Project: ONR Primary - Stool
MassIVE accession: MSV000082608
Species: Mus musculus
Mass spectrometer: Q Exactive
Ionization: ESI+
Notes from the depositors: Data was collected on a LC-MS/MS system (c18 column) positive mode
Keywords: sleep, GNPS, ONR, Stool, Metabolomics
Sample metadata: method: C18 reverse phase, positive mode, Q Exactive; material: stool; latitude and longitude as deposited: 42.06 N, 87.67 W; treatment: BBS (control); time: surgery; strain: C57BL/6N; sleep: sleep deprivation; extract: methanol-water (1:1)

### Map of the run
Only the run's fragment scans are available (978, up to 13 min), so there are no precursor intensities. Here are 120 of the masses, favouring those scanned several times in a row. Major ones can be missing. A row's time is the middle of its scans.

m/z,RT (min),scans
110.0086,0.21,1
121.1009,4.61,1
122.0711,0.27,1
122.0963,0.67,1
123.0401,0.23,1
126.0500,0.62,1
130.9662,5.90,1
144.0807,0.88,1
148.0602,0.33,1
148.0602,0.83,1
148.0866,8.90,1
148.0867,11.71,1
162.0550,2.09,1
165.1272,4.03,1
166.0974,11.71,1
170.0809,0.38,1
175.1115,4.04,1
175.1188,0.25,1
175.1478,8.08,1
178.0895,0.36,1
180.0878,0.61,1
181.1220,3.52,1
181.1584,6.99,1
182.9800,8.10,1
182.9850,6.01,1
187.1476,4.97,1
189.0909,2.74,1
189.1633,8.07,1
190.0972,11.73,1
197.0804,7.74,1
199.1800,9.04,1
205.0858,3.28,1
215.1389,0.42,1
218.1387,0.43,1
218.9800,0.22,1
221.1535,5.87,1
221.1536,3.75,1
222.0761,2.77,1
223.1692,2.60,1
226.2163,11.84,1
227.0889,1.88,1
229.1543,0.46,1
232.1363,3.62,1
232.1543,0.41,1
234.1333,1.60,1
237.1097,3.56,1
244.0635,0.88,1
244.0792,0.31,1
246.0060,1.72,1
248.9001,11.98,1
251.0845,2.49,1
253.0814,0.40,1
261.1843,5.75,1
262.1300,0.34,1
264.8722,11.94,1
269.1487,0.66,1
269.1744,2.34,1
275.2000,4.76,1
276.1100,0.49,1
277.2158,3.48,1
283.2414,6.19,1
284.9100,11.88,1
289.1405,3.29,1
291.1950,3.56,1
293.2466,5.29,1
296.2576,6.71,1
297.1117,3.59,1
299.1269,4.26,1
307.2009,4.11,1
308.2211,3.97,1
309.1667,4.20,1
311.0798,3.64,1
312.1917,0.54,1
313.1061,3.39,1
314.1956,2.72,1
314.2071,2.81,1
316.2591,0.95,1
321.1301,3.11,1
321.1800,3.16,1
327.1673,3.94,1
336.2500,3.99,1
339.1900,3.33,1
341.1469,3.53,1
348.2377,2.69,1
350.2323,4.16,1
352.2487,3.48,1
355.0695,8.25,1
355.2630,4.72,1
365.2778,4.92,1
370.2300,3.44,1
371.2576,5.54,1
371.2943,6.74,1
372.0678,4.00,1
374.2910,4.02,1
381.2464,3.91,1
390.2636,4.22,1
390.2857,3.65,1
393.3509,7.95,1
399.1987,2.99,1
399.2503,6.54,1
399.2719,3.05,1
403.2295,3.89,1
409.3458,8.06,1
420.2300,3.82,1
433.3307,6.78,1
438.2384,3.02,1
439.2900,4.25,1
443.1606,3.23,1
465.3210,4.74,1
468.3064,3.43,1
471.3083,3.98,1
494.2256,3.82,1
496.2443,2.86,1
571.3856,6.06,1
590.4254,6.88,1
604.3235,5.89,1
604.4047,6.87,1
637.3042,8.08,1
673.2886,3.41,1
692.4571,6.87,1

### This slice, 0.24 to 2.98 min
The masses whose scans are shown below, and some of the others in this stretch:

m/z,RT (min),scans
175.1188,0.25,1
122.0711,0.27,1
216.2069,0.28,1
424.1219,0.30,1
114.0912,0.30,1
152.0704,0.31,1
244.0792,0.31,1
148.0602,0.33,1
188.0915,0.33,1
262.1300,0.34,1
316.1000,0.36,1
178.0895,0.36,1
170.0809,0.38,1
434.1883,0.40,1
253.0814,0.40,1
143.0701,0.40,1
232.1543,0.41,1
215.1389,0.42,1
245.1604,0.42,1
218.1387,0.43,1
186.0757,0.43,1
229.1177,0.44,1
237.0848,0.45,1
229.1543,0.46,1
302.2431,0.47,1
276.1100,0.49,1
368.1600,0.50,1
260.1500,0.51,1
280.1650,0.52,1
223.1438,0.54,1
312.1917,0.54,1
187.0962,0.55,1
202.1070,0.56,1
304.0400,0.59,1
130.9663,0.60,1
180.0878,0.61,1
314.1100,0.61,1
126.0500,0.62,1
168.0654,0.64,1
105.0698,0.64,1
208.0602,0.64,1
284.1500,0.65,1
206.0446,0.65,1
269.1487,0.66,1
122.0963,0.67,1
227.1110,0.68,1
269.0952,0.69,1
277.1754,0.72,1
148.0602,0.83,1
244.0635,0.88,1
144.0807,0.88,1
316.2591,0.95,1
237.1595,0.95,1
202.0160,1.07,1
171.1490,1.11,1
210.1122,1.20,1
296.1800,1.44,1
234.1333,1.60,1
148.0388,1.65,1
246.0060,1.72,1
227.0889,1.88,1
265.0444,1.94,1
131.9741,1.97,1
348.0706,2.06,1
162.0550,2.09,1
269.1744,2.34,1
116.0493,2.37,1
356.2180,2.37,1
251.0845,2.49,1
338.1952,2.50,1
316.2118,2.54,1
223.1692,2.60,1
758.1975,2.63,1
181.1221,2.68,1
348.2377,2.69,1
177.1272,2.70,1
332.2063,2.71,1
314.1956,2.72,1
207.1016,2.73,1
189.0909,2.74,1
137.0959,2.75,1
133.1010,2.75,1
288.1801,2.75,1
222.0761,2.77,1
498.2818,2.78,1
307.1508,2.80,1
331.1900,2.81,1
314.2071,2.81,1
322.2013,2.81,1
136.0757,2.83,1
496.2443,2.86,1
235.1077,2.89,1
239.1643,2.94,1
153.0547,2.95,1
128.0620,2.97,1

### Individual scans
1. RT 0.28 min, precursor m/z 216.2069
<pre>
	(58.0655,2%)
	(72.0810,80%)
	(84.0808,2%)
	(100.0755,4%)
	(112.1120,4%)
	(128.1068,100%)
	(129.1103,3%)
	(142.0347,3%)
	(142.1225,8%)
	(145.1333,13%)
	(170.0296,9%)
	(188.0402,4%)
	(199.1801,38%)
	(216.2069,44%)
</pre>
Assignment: Likely formula C11H25N3O ([M+H]+, ion C11H26N3O+). Likely class: Carboximidic acids and derivatives.
Annotated peaks:
- 216.2069 precursor
- 199.1801 C11H23N2O+ (loss of NH3)
- 145.1333 C7H17N2O+ (loss of C4H9N)
- 142.1225 C8H16NO+ (loss of C3H10N2)
- 128.1068 C7H14NO+ (loss of C4H12N2)
- 112.1120 C7H14N+ (loss of C4H12N2O)
- 72.0810 C4H10N+ (loss of C7H16N2O)
Ranked candidates for C11H25N3O [M+H]+:
- CCCC(=O)NCCCNCCCCN (in silico) 11%
- N-[3-(4-aminobutylamino)propyl]-2-methylpropanamide, CC(C)C(=O)NCCCNCCCCN (in silico) 4%
- other 85%

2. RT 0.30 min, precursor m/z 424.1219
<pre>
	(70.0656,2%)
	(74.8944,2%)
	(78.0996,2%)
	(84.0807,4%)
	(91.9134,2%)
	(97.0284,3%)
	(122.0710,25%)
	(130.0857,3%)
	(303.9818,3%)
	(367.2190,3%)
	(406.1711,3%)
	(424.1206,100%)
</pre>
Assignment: Fragments with one fitting formula: 122.0710 C6H8N3+, 97.0284 C5H5O2+, 84.0807 C5H10N+, 70.0656 C4H8N+. Tentative formulas, best first: C19H27BrN3O3+, score 0.15. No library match.

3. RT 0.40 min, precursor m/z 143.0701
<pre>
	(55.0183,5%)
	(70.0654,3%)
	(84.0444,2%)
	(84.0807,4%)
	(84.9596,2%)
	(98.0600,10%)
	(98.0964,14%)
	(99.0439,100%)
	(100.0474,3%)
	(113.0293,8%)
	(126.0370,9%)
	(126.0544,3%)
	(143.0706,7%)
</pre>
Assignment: Composition C7H11O3+; not identified further.
Annotated peaks:
- 143.0706 precursor
- 99.0439 C5H7O2+ (loss of C2H4O)
- 55.0183 C3H3O+ (loss of C4H8O2)
Ranked candidates for C7H12O4 [M+H-H2O]+:
- 2-(2-hydroxyethoxy)ethyl prop-2-enoate, C=CC(=O)OCCOCCO 27%
- other 73%

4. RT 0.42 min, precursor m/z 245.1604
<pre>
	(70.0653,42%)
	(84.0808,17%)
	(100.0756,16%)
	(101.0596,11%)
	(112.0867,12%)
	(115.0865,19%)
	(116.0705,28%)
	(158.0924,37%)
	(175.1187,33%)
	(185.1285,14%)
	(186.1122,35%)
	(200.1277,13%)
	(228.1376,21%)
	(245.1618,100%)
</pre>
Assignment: Level 3: C10H20N4O3 | [M+H]+ | C4:0 N-Acyl Arginine or isomer | NC(N)=NCCCC(NC(=O)CCC)C(=O)O.
Annotated peaks:
- 245.1618 precursor
- 186.1122 C9H16NO3+ (loss of CH5N3)
- 185.1285 C9H17N2O2+ (loss of CH4N2O)
- 175.1187 C6H15N4O2+ (loss of C4H6O)
- 158.0924 C6H12N3O2+ (loss of C4H9NO)
- 116.0705 C5H10NO2+ (loss of C5H11N3O)
- 115.0865 C5H11N2O+ (loss of C5H10N2O2)
- 112.0867 C5H10N3+ (loss of C5H11NO3)
- 100.0756 C5H10NO+ (loss of C5H11N3O2)
- 70.0653 C4H8N+ (loss of C6H13N3O3)

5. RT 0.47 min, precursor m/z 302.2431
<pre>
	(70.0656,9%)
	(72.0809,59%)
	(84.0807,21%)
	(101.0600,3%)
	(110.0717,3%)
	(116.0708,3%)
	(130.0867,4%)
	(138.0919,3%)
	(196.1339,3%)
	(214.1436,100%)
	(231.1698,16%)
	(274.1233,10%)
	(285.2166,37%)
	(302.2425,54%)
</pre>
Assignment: Likely formula C15H31N3O3 ([M+H]+, ion C15H32N3O3+).
Annotated peaks:
- 302.2425 precursor
- 285.2166 C15H29N2O3+ (loss of NH3)
- 231.1698 C11H23N2O3+ (loss of C4H9N)
- 214.1436 C11H20NO3+ (loss of C4H12N2)
- 130.0867 C6H12NO2+ (loss of C9H20N2O)
- 84.0807 C5H10N+
- 72.0809 C4H10N+
- 70.0656 C4H8N+
Ranked candidates for C15H31N3O3 [M+H]+:
- NCCCCNCCCNC(=O)CCCCCCC(=O)O (in silico) 17%
- NCCCNCCCCNC(=O)CCCCCCC(=O)O (in silico) 3%
- other 80%

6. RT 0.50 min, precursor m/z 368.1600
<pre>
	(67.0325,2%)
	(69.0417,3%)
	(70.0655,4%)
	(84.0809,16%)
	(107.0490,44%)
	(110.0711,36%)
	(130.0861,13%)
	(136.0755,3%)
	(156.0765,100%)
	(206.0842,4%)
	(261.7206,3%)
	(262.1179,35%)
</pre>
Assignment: Formula C20H21N3O4 ([M+H]+), rings plus double bonds: 12. No structure assigned.
Annotated peaks:
- 262.1179 C13H16N3O3+ (loss of C7H6O)
- 156.0765 C6H10N3O2+
- 130.0861 C6H12NO2+
- 110.0711 C5H8N3+
- 107.0490 C7H7O+
- 84.0809 C5H10N+

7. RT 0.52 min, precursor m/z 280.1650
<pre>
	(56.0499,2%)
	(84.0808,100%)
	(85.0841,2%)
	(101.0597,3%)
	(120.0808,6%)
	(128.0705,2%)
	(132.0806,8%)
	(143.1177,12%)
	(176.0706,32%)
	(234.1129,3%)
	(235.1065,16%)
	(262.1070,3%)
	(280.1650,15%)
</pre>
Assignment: Composition C14H22N3O3+; not identified further.
Annotated peaks:
- 280.1650 precursor
- 235.1065 C12H15N2O3+ (loss of C2H7N)
- 176.0706 C10H10NO2+ (loss of C4H12N2O)
- 143.1177 C7H15N2O+ (loss of C7H7NO2)
- 132.0806 C9H10N+ (loss of C5H12N2O3)
- 120.0808 C8H10N+ (loss of C6H12N2O3)
- 84.0808 C5H10N+ (loss of C9H12N2O3)

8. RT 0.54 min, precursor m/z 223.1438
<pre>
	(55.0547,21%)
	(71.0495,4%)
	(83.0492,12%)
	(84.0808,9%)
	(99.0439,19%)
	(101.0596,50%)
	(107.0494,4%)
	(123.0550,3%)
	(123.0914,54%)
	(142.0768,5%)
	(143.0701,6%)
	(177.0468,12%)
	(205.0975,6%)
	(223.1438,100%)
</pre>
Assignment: Composition C12H19N2O2+; not identified further.
Annotated peaks:
- 223.1438 precursor
- 123.0914 C7H11N2+ (loss of C5H8O2)
- 123.0550 C6H7N2O+ (loss of C6H12O)
- 107.0494 C7H7O+ (loss of C5H12N2O)
- 101.0596 C5H9O2+ (loss of C7H10N2)
- 99.0439 C5H7O2+ (loss of C7H12N2)
- 84.0808 C5H10N+ (loss of C7H9NO2)
- 83.0492 C5H7O+ (loss of C7H12N2O)
- 71.0495 C4H7O+ (loss of C8H12N2O)
- 55.0547 C4H7+ (loss of C8H12N2O2)

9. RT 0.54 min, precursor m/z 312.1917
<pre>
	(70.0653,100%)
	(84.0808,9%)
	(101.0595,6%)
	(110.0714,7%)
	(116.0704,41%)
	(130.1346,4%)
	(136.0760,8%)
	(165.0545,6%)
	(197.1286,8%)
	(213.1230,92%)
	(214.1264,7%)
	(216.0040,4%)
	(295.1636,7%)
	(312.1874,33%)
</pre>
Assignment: Likely formula C15H25N3O4 ([M+H]+, ion C15H26N3O4+).
Annotated peaks:
- 213.1230 C10H17N2O3+ (loss of C5H9NO)
- 197.1286 C10H17N2O2+ (loss of C5H9NO2)
- 165.0545 C9H9O3+ (loss of C6H17N3O)
- 136.0760 C8H10NO+ (loss of C7H16N2O3)
- 130.1346 C6H16N3+ (loss of C9H10O4)
- 116.0704 C5H10NO2+ (loss of C10H16N2O2)
- 110.0714 C5H8N3+
- 101.0595 C5H9O2+
- 84.0808 C5H10N+
- 70.0653 C4H8N+
Ranked candidates for C15H25N3O4 [M+H]+:
- NCCCCC(=O)N1CCCC1C(=O)N1CCCC1C(=O)O (in silico) 16%
- Val-pro-pro, CC(C)C(N)C(=O)N1CCCC1C(=O)N1CCCC1C(=O)O 8%
- other 76%

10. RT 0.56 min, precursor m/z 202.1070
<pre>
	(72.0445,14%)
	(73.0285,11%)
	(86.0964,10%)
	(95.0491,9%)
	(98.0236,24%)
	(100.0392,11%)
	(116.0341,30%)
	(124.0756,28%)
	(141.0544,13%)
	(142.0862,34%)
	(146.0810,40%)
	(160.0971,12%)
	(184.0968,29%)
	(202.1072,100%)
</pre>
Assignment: Composition C9H16NO4+; not identified further. Likely class: Organooxygen compounds.
Annotated peaks:
- 202.1072 precursor
- 184.0968 C9H14NO3+ (loss of H2O)
- 160.0971 C7H14NO3+ (loss of C2H2O)
- 146.0810 C6H12NO3+ (loss of C3H4O)
- 142.0862 C7H12NO2+ (loss of C2H4O2)
- 141.0544 C7H9O3+ (loss of C2H7NO)
- 124.0756 C7H10NO+ (loss of C2H6O3)
- 116.0341 C4H6NO3+ (loss of C5H10O)
- 100.0392 C4H6NO2+ (loss of C5H10O2)
- 98.0236 C4H4NO2+ (loss of C5H12O2)
- 95.0491 C6H7O+ (loss of C3H9NO3)
- 86.0964 C5H12N+ (loss of C4H4O4)
- 73.0285 C3H5O2+ (loss of C6H11NO2)
- 72.0445 C3H6NO+ (loss of C6H10O3)

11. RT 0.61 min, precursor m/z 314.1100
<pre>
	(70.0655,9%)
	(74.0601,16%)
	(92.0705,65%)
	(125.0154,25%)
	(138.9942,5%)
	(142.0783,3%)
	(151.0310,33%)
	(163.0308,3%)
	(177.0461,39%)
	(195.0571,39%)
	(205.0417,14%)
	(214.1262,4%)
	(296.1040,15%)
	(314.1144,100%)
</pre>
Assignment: Fragments with one fitting formula: 92.0705 C3H10NO2+, 74.0601 C3H8NO+, 70.0655 C4H8N+. No formula scored well. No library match.

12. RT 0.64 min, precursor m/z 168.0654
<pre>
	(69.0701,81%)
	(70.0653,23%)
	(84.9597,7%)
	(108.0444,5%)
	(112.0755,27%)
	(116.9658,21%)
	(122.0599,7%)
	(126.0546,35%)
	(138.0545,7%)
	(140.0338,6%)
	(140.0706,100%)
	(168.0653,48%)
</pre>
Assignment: Composition C8H10NO3+; not identified further.
Annotated peaks:
- 168.0653 precursor
- 140.0706 C7H10NO2+ (loss of CO)
- 140.0338 C6H6NO3+ (loss of C2H4)
- 138.0545 C7H8NO2+ (loss of CH2O)
- 126.0546 C6H8NO2+ (loss of C2H2O)
- 122.0599 C7H8NO+ (loss of CH2O2)
- 112.0755 C6H10NO+ (loss of C2O2)
- 108.0444 C6H6NO+ (loss of C2H4O2)
- 70.0653 C4H8N+ (loss of C4H2O3)
- 69.0701 C5H9+ (loss of C3HNO3)

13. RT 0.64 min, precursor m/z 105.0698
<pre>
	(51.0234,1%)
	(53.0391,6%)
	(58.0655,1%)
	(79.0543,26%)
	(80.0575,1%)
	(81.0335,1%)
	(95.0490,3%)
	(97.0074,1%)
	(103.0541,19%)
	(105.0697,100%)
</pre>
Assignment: Composition C8H9+; not identified further.
Annotated peaks:
- 105.0697 precursor
- 79.0543 C6H7+ (loss of C2H2)
- 53.0391 C4H5+ (loss of C4H4)

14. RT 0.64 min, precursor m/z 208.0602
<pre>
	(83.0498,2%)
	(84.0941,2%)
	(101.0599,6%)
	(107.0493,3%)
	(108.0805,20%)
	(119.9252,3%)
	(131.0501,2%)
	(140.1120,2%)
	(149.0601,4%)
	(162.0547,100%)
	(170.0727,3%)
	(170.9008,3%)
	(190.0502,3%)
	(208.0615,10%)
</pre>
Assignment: Likely formula C10H9NO4 ([M+H]+, ion C10H10NO4+).
Annotated peaks:
- 208.0615 precursor
- 162.0547 C9H8NO2+ (loss of CH2O2)
- 149.0601 C9H9O2+ (loss of CHNO2)
- 108.0805 C7H10N+ (loss of C3O4)

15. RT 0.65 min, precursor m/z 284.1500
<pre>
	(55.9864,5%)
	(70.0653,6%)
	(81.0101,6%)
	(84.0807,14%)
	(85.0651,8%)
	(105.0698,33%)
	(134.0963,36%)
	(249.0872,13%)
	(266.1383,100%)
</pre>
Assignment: Likely formula C14H21NO5 ([M+H]+, ion C14H22NO5+).
Annotated peaks:
- 266.1383 C14H20NO4+ (loss of H2O)
- 134.0963 C9H12N+ (loss of C5H10O5)
- 105.0698 C8H9+ (loss of C6H13NO5)
- 85.0651 C5H9O+ (loss of C9H13NO4)
- 84.0807 C5H10N+
- 70.0653 C4H8N+

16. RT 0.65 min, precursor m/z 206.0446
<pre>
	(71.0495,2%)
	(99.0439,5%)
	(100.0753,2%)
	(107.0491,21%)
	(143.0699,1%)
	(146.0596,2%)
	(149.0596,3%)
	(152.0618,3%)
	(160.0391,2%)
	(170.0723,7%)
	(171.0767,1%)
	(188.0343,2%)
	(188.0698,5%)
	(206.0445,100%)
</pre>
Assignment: Likely formula C10H7NO4 ([M+H]+, ion C10H8NO4+).
Annotated peaks:
- 206.0445 precursor
- 188.0343 C10H6NO3+ (loss of H2O)
- 160.0391 C9H6NO2+ (loss of CH2O2)
- 107.0491 C7H7O+ (loss of C3HNO3)
Ranked candidates for C10H7NO4 [M+H]+:
- xanthurenic acid, O=C(O)c1cc(O)c2cccc(O)c2n1 6%
- 6-hydroxykynurenic acid, O=C(O)c1cc(=O)c2cc(O)ccc2[nH]1 4%
- other 90%

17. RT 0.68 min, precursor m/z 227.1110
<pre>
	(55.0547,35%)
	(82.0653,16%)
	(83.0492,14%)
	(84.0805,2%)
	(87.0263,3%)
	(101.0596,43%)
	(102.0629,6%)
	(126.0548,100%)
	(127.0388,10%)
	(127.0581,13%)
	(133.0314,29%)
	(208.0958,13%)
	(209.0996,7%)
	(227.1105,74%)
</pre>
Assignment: Likely formula C11H15NO4 ([M+H]+, ion C11H16NO4+). The selected precursor is its M+1 isotope peak.

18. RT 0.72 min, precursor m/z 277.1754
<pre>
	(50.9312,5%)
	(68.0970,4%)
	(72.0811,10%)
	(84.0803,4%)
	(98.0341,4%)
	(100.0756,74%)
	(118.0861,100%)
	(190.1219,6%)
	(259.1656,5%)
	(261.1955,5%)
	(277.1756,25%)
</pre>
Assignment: Likely formula C12H24N2O5 ([M+H]+, ion C12H25N2O5+). Likely class: Carboxylic acids and derivatives.
Annotated peaks:
- 277.1756 precursor
- 259.1656 C12H23N2O4+ (loss of H2O)
- 118.0861 C5H12NO2+ (loss of C7H13NO3)
- 100.0756 C5H10NO+ (loss of C7H15NO4)
- 84.0803 C5H10N+ (loss of C7H15NO5)
- 72.0811 C4H10N+

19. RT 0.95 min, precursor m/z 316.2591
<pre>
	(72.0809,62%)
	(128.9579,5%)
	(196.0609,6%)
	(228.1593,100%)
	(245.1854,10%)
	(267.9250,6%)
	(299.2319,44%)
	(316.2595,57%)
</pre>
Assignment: Likely formula C16H33N3O3 ([M+H]+, ion C16H34N3O3+).
Annotated peaks:
- 316.2595 precursor
- 299.2319 C16H31N2O3+ (loss of NH3)
- 245.1854 C12H25N2O3+ (loss of C4H9N)
- 228.1593 C12H22NO3+ (loss of C4H12N2)
- 72.0809 C4H10N+
Ranked candidates for C16H33N3O3 [M+H]+:
- NCCCCNCCCNC(=O)CCCCCCCC(=O)O (in silico) 14%
- NCCCNCCCCNC(=O)CCCCCCCC(=O)O (in silico) 6%
- other 80%

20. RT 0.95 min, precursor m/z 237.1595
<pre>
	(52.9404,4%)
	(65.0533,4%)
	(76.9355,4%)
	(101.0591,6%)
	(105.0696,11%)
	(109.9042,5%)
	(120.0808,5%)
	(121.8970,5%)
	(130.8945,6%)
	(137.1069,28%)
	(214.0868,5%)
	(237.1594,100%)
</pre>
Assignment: Composition C13H21N2O2+; not identified further.
Annotated peaks:
- 237.1594 precursor
- 137.1069 C8H13N2+ (loss of C5H8O2)
- 120.0808 C8H10N+ (loss of C5H11NO2)
- 105.0696 C8H9+ (loss of C5H12N2O2)
- 101.0591 C5H9O2+ (loss of C8H12N2)

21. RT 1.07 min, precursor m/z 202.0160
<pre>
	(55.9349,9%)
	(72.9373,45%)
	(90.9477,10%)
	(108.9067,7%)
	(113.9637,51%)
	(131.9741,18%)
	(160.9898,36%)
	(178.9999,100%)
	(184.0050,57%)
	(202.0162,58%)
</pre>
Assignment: Likely iron adduct ion: FeC6H12NO3+.

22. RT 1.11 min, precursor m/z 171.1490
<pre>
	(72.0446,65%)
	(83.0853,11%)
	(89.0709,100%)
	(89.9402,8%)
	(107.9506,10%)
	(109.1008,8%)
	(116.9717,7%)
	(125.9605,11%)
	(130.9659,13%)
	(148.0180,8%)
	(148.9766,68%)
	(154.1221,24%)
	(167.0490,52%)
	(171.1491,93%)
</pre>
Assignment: Likely formula C9H18N2O ([M+H]+, ion C9H19N2O+).
Annotated peaks:
- 171.1491 precursor
- 154.1221 C9H16NO+ (loss of NH3)
- 109.1008 C8H13+ (loss of CH6N2O)
- 89.0709 C3H9N2O+ (loss of C6H10)
- 83.0853 C6H11+ (loss of C3H8N2O)
- 72.0446 C3H6NO+ (loss of C6H13N)
Ranked candidates for C9H18N2O [M+H]+:
- 3-Cyclohexyl-1,1-dimethylurea, CN(C)C(=O)NC1CCCCC1 22%
- other 78%

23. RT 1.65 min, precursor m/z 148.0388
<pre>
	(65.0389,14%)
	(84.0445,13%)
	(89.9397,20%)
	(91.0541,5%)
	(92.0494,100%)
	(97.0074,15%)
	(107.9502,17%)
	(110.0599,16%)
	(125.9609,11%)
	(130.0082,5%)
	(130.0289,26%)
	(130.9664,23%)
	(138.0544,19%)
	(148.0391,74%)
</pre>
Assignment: Composition C8H6NO2+; not identified further.
Annotated peaks:
- 148.0391 precursor
- 92.0494 C6H6N+ (loss of C2O2)
- 65.0389 C5H5+ (loss of C3HNO2)
Ranked candidates for C8H7NO3 [M+H-H2O]+:
- Formylanthranilic acid, O=CNc1ccccc1C(=O)O 24%
- Isatinic acid, Nc1ccccc1C(=O)C(=O)O 3%
- other 73%

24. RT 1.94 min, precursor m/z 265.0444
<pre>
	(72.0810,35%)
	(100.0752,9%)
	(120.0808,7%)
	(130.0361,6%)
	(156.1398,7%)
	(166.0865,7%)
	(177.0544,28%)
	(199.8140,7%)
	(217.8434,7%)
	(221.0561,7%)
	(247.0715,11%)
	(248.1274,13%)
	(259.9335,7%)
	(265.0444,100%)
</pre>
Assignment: No formula scored well. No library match.

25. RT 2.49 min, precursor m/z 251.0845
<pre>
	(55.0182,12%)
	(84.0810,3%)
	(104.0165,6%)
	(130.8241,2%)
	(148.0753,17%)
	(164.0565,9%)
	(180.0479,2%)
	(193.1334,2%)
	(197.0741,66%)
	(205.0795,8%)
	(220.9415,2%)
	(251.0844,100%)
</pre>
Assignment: Likely formula C12H14N2O2S ([M+H]+, ion C12H15N2O2S+).
Annotated peaks:
- 251.0844 precursor
- 205.0795 C11H13N2S+ (loss of CH2O2)
- 197.0741 C9H13N2OS+ (loss of C3H2O)
- 148.0753 C9H10NO+ (loss of C3H5NOS)
- 104.0165 C3H6NOS+ (loss of C9H9NO)
- 84.0810 C5H10N+ (loss of C7H5NO2S)
- 55.0182 C3H3O+ (loss of C9H12N2OS)

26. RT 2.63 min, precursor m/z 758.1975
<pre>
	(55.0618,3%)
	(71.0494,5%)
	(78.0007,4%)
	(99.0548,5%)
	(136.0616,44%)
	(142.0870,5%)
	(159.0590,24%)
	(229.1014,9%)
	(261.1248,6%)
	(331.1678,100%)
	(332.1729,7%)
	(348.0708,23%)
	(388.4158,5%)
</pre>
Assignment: Composition C25H42N7O14P2S+; not identified further. Likely class: Fatty Acyls.
Annotated peaks:
- 159.0590 C6H11N2OS+
- 142.0870 C7H12NO2+
- 136.0616 C5H6N5+
- 99.0548 C4H7N2O+
- 71.0494 C4H7O+

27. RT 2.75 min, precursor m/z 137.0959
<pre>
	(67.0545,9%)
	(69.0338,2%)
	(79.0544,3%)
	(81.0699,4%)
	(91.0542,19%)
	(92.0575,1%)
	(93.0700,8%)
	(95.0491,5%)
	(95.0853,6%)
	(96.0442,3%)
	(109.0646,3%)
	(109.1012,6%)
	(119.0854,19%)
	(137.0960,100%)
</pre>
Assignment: Composition C9H13O+; not identified further.
Annotated peaks:
- 137.0960 precursor
- 119.0854 C9H11+ (loss of H2O)
- 109.1012 C8H13+ (loss of CO)
- 109.0646 C7H9O+ (loss of C2H4)
- 95.0853 C7H11+ (loss of C2H2O)
- 95.0491 C6H7O+ (loss of C3H6)
- 93.0700 C7H9+ (loss of C2H4O)
- 91.0542 C7H7+ (loss of C2H6O)
- 81.0699 C6H9+ (loss of C3H4O)
- 79.0544 C6H7+ (loss of C3H6O)
- 69.0338 C4H5O+ (loss of C5H8)
- 67.0545 C5H7+ (loss of C4H6O)

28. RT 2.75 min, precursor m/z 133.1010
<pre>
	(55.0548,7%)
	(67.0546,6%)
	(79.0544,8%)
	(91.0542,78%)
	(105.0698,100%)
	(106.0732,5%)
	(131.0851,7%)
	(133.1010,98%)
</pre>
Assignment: Composition C10H13+; not identified further.
Annotated peaks:
- 133.1010 precursor
- 105.0698 C8H9+ (loss of C2H4)
- 91.0542 C7H7+ (loss of C3H6)
- 79.0544 C6H7+ (loss of C4H6)
- 67.0546 C5H7+ (loss of C5H6)
- 55.0548 C4H7+ (loss of C6H6)

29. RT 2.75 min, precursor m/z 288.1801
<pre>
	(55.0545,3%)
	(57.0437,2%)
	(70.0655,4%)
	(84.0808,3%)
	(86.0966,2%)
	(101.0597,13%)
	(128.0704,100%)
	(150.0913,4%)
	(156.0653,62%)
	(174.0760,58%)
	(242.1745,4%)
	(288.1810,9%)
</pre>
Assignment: Likely formula C14H25NO5 ([M+H]+, ion C14H26NO5+). Likely class: Carboxylic acids and derivatives.
Annotated peaks:
- 288.1810 precursor
- 174.0760 C7H12NO4+ (loss of C7H14O)
- 156.0653 C7H10NO3+ (loss of C7H16O2)
- 128.0704 C6H10NO2+ (loss of C8H16O3)
- 101.0597 C5H9O2+ (loss of C9H17NO3)
- 70.0655 C4H8N+

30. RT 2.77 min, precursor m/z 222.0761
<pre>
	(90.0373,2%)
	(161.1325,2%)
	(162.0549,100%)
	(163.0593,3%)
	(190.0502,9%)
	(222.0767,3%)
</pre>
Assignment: Likely formula C11H11NO4 ([M+H]+, ion C11H12NO4+).
Annotated peaks:
- 222.0767 precursor
- 190.0502 C10H8NO3+ (loss of CH4O)
- 162.0549 C9H8NO2+ (loss of C2H4O2)
Ranked candidates for C11H11NO4 [M+H]+:
- Methyl 5-hydroxyoxindole-3-acetate, COC(=O)CC1C(=O)Nc2ccc(O)cc21 12%
- other 88%

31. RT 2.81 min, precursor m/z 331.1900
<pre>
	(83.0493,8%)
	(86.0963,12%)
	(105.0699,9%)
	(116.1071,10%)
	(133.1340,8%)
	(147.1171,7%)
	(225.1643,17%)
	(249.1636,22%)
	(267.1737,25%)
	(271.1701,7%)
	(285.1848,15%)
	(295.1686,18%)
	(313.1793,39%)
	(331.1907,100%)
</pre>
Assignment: Formula only (level 4): ion C20H27O4+; adduct uncertain.
Annotated peaks:
- 331.1907 precursor
- 313.1793 C20H25O3+ (loss of H2O)
- 295.1686 C20H23O2+ (loss of 2 H2O)
- 285.1848 C19H25O2+ (loss of CH2O2)
- 267.1737 C19H23O+ (loss of CH2O2 + H2O)
- 249.1636 C19H21+
- 225.1643 C17H21+ (loss of C3H6O4)
- 147.1171 C11H15+ (loss of C9H12O4)
- 105.0699 C8H9+
- 83.0493 C5H7O+

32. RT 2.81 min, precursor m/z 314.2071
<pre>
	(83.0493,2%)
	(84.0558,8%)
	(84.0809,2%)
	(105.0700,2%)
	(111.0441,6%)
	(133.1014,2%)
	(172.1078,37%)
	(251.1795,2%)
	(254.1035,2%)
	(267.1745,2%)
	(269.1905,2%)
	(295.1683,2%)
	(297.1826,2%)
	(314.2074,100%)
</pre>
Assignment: Ion formula probably C15H28N3O4+.
Annotated peaks:
- 314.2074 precursor
- 172.1078 C7H14N3O2+ (loss of C8H14O2)
- 133.1014 C10H13+ (loss of C5H15N3O4)
- 111.0441 C6H7O2+
- 105.0700 C8H9+
- 84.0809 C5H10N+
- 84.0558 C3H6N3+
- 83.0493 C5H7O+
Ranked candidates for C15H27N3O4 [M+H]+:
- CC(C)=CCCC(C(=O)O)C1CN(CC(O)CCO)C(=N)N1 11%
- other 89%

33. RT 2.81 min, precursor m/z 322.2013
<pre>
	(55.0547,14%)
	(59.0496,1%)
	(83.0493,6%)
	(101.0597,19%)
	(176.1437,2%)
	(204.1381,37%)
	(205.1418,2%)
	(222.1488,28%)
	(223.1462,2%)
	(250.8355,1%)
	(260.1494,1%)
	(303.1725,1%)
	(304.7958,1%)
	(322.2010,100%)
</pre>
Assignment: Composition C18H28NO4+; not identified further.
Annotated peaks:
- 322.2010 precursor
- 222.1488 C13H20NO2+ (loss of C5H8O2)
- 204.1381 C13H18NO+ (loss of C5H10O3)
- 176.1437 C12H18N+ (loss of C6H10O4)
- 101.0597 C5H9O2+
- 83.0493 C5H7O+
- 55.0547 C4H7+

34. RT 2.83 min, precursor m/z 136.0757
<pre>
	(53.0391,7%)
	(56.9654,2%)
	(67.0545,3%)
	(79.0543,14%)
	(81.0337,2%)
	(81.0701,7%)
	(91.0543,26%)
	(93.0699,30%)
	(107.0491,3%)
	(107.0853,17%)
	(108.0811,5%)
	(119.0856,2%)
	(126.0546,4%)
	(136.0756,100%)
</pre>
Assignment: Composition C8H10NO+; not identified further.
Annotated peaks:
- 136.0756 precursor
- 108.0811 C7H10N+ (loss of CO)
- 107.0491 C7H7O+ (loss of CH3N)
- 93.0699 C7H9+ (loss of HNCO)
- 91.0543 C7H7+ (loss of CH3NO)
- 81.0701 C6H9+ (loss of C2HNO)
- 81.0337 C5H5O+ (loss of C3H5N)
- 79.0543 C6H7+ (loss of C2H3NO)
- 67.0545 C5H7+ (loss of C3H3NO)
- 53.0391 C4H5+ (loss of C4H5NO)

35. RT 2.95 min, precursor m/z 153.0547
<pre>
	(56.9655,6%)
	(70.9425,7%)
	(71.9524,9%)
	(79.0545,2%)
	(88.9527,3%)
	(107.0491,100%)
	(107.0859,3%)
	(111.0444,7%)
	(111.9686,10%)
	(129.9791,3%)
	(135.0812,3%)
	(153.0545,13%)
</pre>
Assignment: Likely formula C8H8O3 ([M+H]+, ion C8H9O3+).
Annotated peaks:
- 153.0545 precursor
- 111.0444 C6H7O2+ (loss of C2H2O)
- 107.0491 C7H7O+ (loss of CH2O2)
Ranked candidates for C8H8O3 [M+H]+:
- 4-hydroxyphenylacetic acid, O=C(O)Cc1ccc(O)cc1 38%
- other 62%

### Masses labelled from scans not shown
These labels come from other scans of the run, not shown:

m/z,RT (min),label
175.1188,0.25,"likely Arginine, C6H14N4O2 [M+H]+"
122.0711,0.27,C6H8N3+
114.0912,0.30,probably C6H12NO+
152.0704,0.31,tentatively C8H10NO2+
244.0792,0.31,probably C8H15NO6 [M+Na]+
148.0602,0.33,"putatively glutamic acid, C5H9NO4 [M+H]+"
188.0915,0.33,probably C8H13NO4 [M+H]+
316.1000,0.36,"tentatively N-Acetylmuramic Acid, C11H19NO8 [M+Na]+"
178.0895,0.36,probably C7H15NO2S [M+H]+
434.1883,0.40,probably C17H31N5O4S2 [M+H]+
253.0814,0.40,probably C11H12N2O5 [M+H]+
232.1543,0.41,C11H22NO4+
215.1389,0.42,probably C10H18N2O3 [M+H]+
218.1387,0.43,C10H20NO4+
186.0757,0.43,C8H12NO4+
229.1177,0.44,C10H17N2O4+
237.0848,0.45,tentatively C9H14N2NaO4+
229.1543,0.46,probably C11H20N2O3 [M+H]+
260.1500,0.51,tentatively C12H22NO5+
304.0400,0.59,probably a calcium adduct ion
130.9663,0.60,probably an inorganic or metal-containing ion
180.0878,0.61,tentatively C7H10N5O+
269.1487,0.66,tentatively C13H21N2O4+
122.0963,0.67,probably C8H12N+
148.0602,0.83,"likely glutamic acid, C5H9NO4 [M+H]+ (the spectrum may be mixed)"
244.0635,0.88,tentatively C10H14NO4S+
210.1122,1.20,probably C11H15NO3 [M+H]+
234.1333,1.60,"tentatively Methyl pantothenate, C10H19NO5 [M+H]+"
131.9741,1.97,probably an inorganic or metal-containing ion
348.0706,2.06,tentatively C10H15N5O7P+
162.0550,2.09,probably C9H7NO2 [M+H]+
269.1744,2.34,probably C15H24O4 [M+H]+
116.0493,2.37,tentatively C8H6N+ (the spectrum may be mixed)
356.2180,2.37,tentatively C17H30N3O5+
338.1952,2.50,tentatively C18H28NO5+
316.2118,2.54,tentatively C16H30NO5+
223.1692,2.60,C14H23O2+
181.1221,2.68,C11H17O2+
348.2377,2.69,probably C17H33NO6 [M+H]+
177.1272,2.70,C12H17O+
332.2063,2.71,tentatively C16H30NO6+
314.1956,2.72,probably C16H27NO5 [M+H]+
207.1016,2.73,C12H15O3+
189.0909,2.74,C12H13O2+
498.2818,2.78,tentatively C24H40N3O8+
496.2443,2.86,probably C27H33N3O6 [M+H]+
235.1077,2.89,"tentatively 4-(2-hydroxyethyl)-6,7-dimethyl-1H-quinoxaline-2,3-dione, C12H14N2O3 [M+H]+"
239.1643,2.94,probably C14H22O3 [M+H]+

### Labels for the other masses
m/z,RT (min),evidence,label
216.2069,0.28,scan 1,probably C11H25N3O [M+H]+
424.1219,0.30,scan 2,not assigned
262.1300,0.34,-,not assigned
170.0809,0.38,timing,probably [M+H-H2O]+ of the molecule that gives 188.0915 (C8H13NO4)
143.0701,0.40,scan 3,C7H11O3+
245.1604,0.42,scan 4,"tentatively C4:0 N-Acyl Arginine or an isomer, C10H20N4O3 [M+H]+"
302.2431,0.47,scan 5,probably C15H31N3O3 [M+H]+
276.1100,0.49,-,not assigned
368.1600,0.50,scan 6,probably C20H21N3O4 [M+H]+
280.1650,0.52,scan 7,C14H22N3O3+
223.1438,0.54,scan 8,C12H19N2O2+
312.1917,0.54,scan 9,probably C15H25N3O4 [M+H]+
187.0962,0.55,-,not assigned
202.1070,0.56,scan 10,C9H16NO4+
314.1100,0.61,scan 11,not assigned
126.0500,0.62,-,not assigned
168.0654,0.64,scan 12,C8H10NO3+
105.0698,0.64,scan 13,C8H9+
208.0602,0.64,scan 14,probably C10H9NO4 [M+H]+
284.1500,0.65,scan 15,probably C14H21NO5 [M+H]+
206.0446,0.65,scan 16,probably C10H7NO4 [M+H]+
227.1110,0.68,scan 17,perhaps an isotope peak of C11H16NO4+
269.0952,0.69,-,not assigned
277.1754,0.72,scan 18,probably C12H24N2O5 [M+H]+
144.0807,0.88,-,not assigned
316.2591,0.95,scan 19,probably C16H33N3O3 [M+H]+
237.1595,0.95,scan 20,C13H21N2O2+
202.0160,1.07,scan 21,probably an iron adduct ion
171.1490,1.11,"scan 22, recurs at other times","probably C9H18N2O [M+H]+ (perhaps background, or a peak's tail)"
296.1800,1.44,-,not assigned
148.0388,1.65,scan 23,C8H6NO2+
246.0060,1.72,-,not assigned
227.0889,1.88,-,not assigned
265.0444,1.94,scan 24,not assigned
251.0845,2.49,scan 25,probably C12H14N2O2S [M+H]+
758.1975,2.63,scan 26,C25H42N7O14P2S+
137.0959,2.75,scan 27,C9H13O+
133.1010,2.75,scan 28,C10H13+
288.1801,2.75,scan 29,probably C14H25NO5 [M+H]+
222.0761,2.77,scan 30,probably C11H11NO4 [M+H]+
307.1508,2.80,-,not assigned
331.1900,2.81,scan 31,C20H27O4+
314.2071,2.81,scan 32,tentatively C15H28N3O4+
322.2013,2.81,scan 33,C18H28NO4+
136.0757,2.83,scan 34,C8H10NO+
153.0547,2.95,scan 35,probably C8H8O3 [M+H]+
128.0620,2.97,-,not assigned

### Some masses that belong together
- At 0.33 min, 2 masses probably come from one molecule, C8H13NO4: 188.0915 [M+H]+ and 170.0809 [M+H-H2O]+.